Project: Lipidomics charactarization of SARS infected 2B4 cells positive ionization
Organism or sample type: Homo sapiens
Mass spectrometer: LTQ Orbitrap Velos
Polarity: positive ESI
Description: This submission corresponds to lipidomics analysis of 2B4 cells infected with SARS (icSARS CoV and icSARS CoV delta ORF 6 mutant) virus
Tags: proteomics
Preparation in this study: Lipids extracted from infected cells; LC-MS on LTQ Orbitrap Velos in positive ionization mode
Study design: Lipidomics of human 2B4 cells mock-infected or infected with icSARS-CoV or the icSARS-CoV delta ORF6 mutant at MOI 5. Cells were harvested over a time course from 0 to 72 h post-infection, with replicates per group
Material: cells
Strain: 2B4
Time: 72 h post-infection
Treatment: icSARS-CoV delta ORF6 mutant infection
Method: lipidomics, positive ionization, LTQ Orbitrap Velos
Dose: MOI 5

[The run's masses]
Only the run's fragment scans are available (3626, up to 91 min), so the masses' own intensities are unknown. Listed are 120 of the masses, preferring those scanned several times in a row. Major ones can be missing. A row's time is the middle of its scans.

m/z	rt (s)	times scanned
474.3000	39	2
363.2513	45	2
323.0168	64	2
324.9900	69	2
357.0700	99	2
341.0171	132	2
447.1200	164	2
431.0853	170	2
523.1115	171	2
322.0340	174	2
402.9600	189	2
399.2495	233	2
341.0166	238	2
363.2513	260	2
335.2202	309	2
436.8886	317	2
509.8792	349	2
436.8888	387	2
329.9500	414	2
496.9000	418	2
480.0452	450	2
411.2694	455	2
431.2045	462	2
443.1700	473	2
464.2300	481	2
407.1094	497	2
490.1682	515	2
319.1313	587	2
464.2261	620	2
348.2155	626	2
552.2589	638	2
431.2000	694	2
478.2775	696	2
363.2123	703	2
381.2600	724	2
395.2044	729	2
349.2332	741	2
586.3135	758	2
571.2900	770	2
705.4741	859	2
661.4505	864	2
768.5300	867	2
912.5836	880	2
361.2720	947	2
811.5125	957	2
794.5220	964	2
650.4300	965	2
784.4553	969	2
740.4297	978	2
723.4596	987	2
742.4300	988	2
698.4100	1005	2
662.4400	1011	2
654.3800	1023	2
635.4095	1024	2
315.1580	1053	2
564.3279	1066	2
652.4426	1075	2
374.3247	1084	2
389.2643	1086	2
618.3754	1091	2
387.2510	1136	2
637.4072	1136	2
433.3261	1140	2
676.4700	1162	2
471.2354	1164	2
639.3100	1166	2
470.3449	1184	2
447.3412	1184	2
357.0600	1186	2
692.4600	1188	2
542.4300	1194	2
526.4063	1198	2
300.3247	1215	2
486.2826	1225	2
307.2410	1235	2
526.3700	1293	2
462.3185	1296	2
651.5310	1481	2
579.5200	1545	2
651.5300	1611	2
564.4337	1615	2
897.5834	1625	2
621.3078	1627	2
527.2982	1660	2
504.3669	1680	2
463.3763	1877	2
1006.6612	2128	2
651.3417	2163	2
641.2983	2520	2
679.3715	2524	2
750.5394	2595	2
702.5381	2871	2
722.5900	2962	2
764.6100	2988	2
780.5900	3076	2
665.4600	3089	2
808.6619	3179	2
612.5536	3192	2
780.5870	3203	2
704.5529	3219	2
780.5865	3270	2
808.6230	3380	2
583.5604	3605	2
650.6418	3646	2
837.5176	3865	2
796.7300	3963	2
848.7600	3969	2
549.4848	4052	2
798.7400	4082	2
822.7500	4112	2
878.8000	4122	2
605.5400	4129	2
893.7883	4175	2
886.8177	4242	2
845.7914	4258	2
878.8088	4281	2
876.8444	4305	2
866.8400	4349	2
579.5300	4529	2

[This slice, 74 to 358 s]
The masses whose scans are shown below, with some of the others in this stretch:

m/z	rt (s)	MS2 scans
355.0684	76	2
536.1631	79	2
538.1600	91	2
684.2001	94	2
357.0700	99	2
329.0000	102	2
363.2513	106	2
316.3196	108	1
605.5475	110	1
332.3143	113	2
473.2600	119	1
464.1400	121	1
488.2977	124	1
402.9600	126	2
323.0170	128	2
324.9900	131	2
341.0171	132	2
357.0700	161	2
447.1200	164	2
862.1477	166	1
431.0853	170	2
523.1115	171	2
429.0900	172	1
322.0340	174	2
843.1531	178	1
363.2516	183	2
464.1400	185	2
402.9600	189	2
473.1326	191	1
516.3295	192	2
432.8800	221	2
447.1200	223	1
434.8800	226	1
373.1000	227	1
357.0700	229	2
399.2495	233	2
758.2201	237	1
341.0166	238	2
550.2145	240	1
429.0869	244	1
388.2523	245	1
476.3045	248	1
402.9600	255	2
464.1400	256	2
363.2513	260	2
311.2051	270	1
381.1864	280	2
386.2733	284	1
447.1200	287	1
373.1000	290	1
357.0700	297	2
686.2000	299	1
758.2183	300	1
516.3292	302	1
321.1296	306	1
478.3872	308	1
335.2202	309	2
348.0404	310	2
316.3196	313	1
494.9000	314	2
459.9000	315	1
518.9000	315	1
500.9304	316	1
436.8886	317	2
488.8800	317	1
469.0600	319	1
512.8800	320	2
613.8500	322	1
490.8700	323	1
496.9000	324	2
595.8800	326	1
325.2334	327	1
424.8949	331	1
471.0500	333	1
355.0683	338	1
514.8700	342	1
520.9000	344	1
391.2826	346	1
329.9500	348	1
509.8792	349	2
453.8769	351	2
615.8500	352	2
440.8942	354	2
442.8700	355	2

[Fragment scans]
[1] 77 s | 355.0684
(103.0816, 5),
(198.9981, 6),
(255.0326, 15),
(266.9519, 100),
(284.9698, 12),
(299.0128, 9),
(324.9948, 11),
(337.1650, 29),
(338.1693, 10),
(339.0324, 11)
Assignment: Reads as siloxane background ion. A better scan would help confirm this. (p = 0.93)

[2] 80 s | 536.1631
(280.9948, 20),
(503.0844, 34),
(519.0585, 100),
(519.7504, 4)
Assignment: Reads as siloxane background ion. A better scan would help confirm this. (p = 0.93)

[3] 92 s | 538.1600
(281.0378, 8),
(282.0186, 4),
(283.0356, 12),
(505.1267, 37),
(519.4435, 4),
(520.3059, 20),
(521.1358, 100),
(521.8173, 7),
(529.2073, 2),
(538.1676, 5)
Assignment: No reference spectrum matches. Formula candidates: C27H28N3O7S+, score 0.16; C21H27F3N3O10+, score 0.15.

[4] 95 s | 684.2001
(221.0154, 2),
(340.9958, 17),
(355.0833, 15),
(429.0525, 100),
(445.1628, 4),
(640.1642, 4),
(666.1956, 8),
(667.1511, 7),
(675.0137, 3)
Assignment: Reads as siloxane background ion. A better scan would help confirm this. (p = 0.93)

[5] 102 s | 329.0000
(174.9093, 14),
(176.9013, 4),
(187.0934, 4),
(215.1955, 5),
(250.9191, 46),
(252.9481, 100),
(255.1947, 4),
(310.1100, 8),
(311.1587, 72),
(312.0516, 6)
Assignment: Reads as inorganic or metal-containing ion. A better scan would help confirm this. (p = 0.78)

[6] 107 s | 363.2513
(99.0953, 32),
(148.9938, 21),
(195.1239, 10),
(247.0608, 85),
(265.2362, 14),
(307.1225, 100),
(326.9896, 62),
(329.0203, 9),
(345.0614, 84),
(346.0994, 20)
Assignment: Ion formula probably C22H35O4+. A better scan would help confirm this. Much of the strong signal is not assigned to this ion.

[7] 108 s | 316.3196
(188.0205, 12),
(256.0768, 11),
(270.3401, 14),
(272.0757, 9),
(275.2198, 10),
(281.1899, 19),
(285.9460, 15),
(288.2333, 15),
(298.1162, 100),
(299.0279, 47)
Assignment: Ion formula probably C19H42NO2+. Much of the strong signal is not assigned to this ion.

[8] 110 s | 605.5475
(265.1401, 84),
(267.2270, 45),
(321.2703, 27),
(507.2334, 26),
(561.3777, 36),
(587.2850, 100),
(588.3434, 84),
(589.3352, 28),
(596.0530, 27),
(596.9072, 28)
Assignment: Composition C39H73O4+; not identified further. A better scan would help confirm this. Much of the strong signal is not assigned to this ion.

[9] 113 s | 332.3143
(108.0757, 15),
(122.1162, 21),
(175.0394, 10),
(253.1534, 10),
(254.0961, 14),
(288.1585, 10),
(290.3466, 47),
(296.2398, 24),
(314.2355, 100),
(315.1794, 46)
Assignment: Ion formula probably C19H42NO3+. Much of the strong signal is not assigned to this ion.

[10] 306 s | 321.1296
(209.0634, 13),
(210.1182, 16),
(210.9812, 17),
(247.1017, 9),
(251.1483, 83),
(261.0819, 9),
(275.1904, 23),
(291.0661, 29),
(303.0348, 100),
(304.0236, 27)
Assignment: Ion formula probably C15H22NaO6+. A better scan would help confirm this. Much of the strong signal is not assigned to this ion.

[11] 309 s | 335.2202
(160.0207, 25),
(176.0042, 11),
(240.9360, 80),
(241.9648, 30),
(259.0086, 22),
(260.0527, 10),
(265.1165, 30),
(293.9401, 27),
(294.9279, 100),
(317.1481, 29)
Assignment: Ion formula probably C20H31O4+. Much of the strong signal is not assigned to this ion.

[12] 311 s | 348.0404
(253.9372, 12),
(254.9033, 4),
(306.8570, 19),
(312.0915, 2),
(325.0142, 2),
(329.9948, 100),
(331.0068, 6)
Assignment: Reads as inorganic or metal-containing ion. A better scan would help confirm this. (p = 0.78)

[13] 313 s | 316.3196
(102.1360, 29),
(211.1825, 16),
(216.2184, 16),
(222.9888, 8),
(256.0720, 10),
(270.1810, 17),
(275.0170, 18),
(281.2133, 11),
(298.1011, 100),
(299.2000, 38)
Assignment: Ion formula probably C19H42NO2+. Much of the strong signal is not assigned to this ion.

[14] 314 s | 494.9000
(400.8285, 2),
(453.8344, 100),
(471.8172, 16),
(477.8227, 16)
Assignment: Reads as inorganic or metal-containing ion. A better scan would help confirm this. (p = 0.78)

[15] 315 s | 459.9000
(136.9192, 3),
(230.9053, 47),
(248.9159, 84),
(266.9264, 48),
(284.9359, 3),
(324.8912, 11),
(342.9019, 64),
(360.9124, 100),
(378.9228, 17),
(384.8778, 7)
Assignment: Reads as inorganic or metal-containing ion. (p = 0.80)

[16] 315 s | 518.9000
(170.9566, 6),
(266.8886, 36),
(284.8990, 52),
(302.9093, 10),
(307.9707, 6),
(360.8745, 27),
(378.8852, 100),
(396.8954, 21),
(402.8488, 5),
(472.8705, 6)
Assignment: Reads as inorganic or metal-containing ion. (p = 0.80)

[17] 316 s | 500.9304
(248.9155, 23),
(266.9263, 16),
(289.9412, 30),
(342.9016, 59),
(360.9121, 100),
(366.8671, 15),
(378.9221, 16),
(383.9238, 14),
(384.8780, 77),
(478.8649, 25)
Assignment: Reads as inorganic or metal-containing ion. (p = 0.80)

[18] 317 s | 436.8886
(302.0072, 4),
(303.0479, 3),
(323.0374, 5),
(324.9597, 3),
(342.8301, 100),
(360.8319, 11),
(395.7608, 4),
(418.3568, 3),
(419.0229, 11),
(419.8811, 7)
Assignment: Reads as inorganic or metal-containing ion. A better scan would help confirm this. (p = 0.78)

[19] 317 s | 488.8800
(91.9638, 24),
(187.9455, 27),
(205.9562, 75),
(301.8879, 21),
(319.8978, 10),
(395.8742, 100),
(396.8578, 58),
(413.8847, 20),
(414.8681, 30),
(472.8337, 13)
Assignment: Reads as inorganic or metal-containing ion. (p = 0.80)

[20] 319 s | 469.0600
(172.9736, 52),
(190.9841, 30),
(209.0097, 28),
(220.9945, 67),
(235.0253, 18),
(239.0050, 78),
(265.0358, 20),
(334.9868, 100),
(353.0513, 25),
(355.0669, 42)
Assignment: Reads as metal adduct ion. (p = 0.51)

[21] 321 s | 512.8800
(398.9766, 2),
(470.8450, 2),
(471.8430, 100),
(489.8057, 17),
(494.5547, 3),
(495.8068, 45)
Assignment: Reads as inorganic or metal-containing ion. (p = 0.65)

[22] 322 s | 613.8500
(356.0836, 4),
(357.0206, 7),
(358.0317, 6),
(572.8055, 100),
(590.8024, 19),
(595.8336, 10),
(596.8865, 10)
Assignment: Reads as inorganic or metal-containing ion. A better scan would help confirm this. (p = 0.78)

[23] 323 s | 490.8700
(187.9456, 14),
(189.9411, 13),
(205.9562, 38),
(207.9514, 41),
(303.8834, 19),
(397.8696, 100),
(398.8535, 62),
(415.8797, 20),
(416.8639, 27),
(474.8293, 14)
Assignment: Reads as inorganic or metal-containing ion. (p = 0.80)

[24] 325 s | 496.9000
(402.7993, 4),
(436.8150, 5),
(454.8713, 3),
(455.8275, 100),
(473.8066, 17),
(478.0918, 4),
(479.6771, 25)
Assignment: Reads as inorganic or metal-containing ion. (p = 0.80)

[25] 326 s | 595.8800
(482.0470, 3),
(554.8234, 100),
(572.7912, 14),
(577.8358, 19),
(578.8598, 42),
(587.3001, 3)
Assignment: Reads as inorganic or metal-containing ion. (p = 0.80)

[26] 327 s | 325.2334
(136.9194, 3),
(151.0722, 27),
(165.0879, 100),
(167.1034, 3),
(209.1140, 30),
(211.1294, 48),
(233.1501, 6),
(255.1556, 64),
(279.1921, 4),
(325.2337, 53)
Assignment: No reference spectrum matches. Formula candidates: C17H34NaO4+, score 0.26.

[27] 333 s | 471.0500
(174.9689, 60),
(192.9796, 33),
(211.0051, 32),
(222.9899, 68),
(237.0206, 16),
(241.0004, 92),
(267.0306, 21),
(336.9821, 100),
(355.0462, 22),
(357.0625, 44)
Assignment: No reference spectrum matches. Formula candidates: C18H19N2O9S2+, score 0.33.

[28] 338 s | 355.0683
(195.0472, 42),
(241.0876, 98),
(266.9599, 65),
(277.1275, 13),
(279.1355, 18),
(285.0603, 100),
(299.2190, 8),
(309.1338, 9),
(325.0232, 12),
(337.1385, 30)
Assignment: Reads as siloxane background ion. A better scan would help confirm this. (p = 0.93)

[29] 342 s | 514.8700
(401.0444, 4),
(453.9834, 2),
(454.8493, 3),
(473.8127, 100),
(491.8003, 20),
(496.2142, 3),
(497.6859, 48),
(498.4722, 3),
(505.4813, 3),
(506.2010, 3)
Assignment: Reads as inorganic or metal-containing ion. (p = 0.65)

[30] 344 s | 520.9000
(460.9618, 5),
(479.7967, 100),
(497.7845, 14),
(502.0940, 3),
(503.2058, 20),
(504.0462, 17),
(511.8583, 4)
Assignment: Reads as inorganic or metal-containing ion. A better scan would help confirm this. (p = 0.78)

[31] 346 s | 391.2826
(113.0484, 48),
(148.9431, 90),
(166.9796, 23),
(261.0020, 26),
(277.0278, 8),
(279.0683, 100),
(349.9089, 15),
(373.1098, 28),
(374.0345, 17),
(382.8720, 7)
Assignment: Ion formula probably C24H39O4+. A better scan would help confirm this. Much of the strong signal is not assigned to this ion.

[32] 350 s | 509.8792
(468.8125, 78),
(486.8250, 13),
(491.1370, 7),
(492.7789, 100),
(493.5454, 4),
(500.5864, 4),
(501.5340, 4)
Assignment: Reads as inorganic or metal-containing ion. A better scan would help confirm this. (p = 0.78)

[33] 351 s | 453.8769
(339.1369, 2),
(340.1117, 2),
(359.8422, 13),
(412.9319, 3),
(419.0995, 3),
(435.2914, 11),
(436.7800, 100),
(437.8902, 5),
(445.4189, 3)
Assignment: Reads as inorganic or metal-containing ion. A better scan would help confirm this. (p = 0.78)

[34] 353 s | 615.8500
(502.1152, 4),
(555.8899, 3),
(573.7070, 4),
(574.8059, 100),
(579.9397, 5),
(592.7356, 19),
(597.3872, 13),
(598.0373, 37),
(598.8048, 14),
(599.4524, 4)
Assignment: Reads as inorganic or metal-containing ion. A better scan would help confirm this. (p = 0.78)

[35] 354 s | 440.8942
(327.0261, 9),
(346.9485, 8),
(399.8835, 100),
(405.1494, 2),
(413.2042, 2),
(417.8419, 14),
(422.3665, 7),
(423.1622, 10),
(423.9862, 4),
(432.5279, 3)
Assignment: Reads as inorganic or metal-containing ion. A better scan would help confirm this. (p = 0.78)

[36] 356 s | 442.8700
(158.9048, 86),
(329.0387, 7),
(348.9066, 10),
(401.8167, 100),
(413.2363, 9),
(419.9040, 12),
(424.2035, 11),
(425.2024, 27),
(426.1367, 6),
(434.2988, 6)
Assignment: Reads as inorganic or metal-containing ion. A better scan would help confirm this. (p = 0.77)

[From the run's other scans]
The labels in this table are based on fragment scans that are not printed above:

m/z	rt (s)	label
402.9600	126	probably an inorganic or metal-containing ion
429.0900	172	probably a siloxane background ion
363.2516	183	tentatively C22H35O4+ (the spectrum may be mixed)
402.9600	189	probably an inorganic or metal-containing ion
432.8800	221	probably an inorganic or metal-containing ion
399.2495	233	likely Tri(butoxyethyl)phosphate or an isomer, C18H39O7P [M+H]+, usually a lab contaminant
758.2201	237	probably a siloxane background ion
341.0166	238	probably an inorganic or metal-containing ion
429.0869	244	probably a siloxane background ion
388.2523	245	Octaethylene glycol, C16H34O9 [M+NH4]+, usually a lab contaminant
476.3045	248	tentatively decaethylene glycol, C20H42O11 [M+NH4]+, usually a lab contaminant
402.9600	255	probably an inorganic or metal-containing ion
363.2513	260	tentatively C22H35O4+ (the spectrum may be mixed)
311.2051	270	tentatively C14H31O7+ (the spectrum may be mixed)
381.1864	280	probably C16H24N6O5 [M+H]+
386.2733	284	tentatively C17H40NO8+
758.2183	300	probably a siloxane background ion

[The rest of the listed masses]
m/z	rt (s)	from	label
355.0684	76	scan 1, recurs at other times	probably a siloxane background ion (perhaps background, or a peak's tail)
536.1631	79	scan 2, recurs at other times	probably a siloxane background ion (perhaps background, or a peak's tail)
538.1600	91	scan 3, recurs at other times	unassigned (perhaps background, or a peak's tail)
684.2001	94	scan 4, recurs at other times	probably a siloxane background ion (perhaps background, or a peak's tail)
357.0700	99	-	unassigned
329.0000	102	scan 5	probably an inorganic or metal-containing ion
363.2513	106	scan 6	tentatively C22H35O4+ (the spectrum may be mixed)
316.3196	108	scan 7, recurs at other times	tentatively C19H42NO2+ (the spectrum may be mixed) (perhaps background, or a peak's tail)
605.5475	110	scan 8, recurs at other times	probably C39H73O4+ (the spectrum may be mixed) (perhaps background, or a peak's tail)
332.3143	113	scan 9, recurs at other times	tentatively C19H42NO3+ (the spectrum may be mixed) (perhaps background, or a peak's tail)
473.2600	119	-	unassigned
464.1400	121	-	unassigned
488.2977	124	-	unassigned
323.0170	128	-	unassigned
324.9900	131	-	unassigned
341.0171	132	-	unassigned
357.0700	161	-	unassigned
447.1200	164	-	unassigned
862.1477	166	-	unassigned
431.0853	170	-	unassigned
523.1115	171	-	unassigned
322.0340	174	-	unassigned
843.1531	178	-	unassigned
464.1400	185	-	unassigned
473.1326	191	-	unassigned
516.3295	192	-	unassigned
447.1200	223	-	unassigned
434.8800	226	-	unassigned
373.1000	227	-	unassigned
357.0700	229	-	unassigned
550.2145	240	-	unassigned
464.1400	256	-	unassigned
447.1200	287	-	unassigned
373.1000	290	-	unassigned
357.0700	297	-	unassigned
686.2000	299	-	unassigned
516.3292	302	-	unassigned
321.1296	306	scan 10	tentatively C15H22NaO6+ (the spectrum may be mixed)
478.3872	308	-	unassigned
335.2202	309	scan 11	tentatively C20H31O4+ (the spectrum may be mixed)
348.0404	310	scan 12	probably an inorganic or metal-containing ion
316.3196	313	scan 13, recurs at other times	tentatively C19H42NO2+ (the spectrum may be mixed) (perhaps background, or a peak's tail)
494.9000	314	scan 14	probably an inorganic or metal-containing ion
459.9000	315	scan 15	probably an inorganic or metal-containing ion
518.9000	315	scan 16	probably an inorganic or metal-containing ion
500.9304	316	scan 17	probably an inorganic or metal-containing ion
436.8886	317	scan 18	probably an inorganic or metal-containing ion
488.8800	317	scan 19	probably an inorganic or metal-containing ion
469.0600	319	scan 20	probably a metal adduct ion
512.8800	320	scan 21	probably an inorganic or metal-containing ion
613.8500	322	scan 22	probably an inorganic or metal-containing ion
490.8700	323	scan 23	probably an inorganic or metal-containing ion
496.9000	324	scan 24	probably an inorganic or metal-containing ion
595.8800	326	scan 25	probably an inorganic or metal-containing ion
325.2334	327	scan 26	unassigned
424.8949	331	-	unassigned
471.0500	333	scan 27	unassigned
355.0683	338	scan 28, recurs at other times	probably a siloxane background ion (perhaps background, or a peak's tail)
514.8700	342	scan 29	probably an inorganic or metal-containing ion
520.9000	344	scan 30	probably an inorganic or metal-containing ion
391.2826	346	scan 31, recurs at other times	tentatively C24H39O4+ (the spectrum may be mixed) (perhaps background, or a peak's tail)
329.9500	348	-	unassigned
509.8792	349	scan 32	probably an inorganic or metal-containing ion
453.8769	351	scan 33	probably an inorganic or metal-containing ion
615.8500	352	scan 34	probably an inorganic or metal-containing ion
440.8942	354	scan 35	probably an inorganic or metal-containing ion
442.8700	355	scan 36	probably an inorganic or metal-containing ion